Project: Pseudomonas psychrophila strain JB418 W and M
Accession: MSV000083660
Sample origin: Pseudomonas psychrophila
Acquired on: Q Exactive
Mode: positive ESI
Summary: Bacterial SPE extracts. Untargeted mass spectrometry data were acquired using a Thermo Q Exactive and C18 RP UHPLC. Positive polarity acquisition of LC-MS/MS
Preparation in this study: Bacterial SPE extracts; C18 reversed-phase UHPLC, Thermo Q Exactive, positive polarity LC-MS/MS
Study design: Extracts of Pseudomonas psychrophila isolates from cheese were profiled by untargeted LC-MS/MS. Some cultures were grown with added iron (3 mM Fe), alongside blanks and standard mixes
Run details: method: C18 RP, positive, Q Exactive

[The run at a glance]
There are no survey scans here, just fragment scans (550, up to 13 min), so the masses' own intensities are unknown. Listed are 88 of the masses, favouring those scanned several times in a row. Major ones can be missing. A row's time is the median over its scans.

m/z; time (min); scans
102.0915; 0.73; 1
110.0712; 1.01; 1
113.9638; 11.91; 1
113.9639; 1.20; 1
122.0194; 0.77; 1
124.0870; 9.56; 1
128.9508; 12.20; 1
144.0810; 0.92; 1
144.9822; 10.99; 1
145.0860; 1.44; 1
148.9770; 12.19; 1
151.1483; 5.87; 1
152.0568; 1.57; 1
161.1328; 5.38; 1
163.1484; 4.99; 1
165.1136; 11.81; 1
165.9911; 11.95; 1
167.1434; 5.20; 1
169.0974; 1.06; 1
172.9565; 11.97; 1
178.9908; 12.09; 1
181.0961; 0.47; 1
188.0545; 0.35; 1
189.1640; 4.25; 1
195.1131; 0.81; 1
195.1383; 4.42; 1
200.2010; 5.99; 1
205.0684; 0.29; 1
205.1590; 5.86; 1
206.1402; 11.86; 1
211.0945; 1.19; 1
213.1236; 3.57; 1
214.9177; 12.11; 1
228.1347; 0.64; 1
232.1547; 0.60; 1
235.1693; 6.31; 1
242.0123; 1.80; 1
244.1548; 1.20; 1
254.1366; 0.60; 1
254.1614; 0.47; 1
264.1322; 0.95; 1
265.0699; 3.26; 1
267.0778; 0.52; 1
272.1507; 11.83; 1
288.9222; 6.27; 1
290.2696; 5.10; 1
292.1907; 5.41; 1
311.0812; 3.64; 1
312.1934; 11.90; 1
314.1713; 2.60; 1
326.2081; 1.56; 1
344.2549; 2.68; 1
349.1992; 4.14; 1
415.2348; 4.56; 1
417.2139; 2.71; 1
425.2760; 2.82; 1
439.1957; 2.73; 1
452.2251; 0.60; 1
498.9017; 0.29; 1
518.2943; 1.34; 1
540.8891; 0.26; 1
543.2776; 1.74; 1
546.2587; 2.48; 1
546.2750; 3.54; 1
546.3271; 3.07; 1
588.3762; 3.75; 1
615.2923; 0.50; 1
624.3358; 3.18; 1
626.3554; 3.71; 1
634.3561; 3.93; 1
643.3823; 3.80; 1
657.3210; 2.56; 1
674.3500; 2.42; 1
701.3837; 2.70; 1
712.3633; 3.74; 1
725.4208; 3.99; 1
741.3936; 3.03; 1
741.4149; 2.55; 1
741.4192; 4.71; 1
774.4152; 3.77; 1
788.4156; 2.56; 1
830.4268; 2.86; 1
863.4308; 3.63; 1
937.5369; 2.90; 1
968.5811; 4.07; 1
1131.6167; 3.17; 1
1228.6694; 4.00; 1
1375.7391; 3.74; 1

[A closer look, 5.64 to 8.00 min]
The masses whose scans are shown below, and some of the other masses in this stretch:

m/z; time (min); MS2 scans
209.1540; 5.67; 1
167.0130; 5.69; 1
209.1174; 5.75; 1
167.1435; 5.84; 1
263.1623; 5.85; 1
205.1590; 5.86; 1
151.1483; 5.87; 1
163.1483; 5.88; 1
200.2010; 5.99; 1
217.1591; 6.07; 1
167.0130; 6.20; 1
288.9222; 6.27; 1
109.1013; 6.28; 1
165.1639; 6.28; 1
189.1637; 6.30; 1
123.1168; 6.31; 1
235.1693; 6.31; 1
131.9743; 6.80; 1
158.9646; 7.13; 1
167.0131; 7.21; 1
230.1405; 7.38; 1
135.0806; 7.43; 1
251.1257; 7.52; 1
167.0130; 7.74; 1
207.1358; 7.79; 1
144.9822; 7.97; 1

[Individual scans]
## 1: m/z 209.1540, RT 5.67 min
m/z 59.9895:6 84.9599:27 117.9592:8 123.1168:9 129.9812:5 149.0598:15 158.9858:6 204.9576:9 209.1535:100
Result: Best ion formula, uncertain: C13H21O2+.

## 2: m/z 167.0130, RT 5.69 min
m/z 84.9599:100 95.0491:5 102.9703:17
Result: Probably not a sample metabolite as such: calcium adduct ion, CaC5H7N2O2+.

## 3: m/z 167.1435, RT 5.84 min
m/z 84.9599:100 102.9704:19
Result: Ion formula C11H19O+; adduct and structure open. Much of the strong signal is not assigned to this ion.

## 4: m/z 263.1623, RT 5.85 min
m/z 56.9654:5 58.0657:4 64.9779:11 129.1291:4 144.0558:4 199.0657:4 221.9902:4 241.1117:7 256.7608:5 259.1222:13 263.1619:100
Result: Best ion formula, uncertain: C14H24NaO3+. This ion alone may not settle the call.

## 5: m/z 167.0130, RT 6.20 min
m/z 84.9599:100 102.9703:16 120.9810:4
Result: Probably not a sample metabolite as such: calcium adduct ion, CaC5H7N2O2+.

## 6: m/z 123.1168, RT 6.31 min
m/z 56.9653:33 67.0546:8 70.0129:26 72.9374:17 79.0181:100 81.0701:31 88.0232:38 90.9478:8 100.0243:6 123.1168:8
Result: Ion formula C9H15+; adduct and structure open. Much of the strong signal is not assigned to this ion.

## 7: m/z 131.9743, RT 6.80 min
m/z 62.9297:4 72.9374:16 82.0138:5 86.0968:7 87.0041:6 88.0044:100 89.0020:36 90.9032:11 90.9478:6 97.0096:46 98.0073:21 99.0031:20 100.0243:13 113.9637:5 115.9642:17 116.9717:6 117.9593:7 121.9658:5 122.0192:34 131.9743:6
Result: Reads as inorganic or metal-containing ion. This scan alone may not settle the call.

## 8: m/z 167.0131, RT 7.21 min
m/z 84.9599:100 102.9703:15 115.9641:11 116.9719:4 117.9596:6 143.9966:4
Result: Reads as inorganic or metal-containing ion.

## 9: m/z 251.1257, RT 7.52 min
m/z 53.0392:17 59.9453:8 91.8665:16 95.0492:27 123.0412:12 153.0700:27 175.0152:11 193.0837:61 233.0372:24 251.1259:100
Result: Likely formula C12H20O4 ([M+Na]+, ion C12H20NaO4+).
Peak assignments: 53.0392 = C4H5+ | 95.0492 = C6H7O+ | 123.0412 = C5H8NaO2+ | 193.0837 = C9H14NaO3+ loss of C3H6O | 251.1259 = precursor

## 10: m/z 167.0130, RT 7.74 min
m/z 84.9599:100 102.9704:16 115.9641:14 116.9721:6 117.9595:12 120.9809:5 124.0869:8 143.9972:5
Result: Reads as inorganic or metal-containing ion.

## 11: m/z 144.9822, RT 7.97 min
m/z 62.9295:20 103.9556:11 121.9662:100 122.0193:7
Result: Reads as inorganic or metal-containing ion.

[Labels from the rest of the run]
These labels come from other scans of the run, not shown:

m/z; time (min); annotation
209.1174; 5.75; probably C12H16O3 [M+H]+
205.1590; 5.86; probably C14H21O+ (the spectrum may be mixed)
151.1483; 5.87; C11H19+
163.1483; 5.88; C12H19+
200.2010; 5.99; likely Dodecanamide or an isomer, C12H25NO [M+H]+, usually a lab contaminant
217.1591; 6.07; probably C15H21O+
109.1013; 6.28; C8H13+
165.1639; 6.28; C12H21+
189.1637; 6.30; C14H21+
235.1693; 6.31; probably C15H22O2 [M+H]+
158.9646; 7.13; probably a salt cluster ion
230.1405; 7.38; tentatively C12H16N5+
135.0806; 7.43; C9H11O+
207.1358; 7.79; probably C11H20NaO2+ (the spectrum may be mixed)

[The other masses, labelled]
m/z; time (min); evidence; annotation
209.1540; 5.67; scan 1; tentatively C13H21O2+
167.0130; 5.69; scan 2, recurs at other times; probably a calcium adduct ion (perhaps background, or a peak's tail)
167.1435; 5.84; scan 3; probably C11H19O+ (the spectrum may be mixed)
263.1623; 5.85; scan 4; tentatively C14H24NaO3+
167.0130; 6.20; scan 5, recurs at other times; probably a calcium adduct ion (perhaps background, or a peak's tail)
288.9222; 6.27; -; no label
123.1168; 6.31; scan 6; probably C9H15+ (the spectrum may be mixed)
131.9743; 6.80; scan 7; probably an inorganic or metal-containing ion
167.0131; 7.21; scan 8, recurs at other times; probably an inorganic or metal-containing ion (perhaps background, or a peak's tail)
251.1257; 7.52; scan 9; probably C12H20O4 [M+Na]+
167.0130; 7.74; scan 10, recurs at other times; probably an inorganic or metal-containing ion (perhaps background, or a peak's tail)
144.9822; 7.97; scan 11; probably an inorganic or metal-containing ion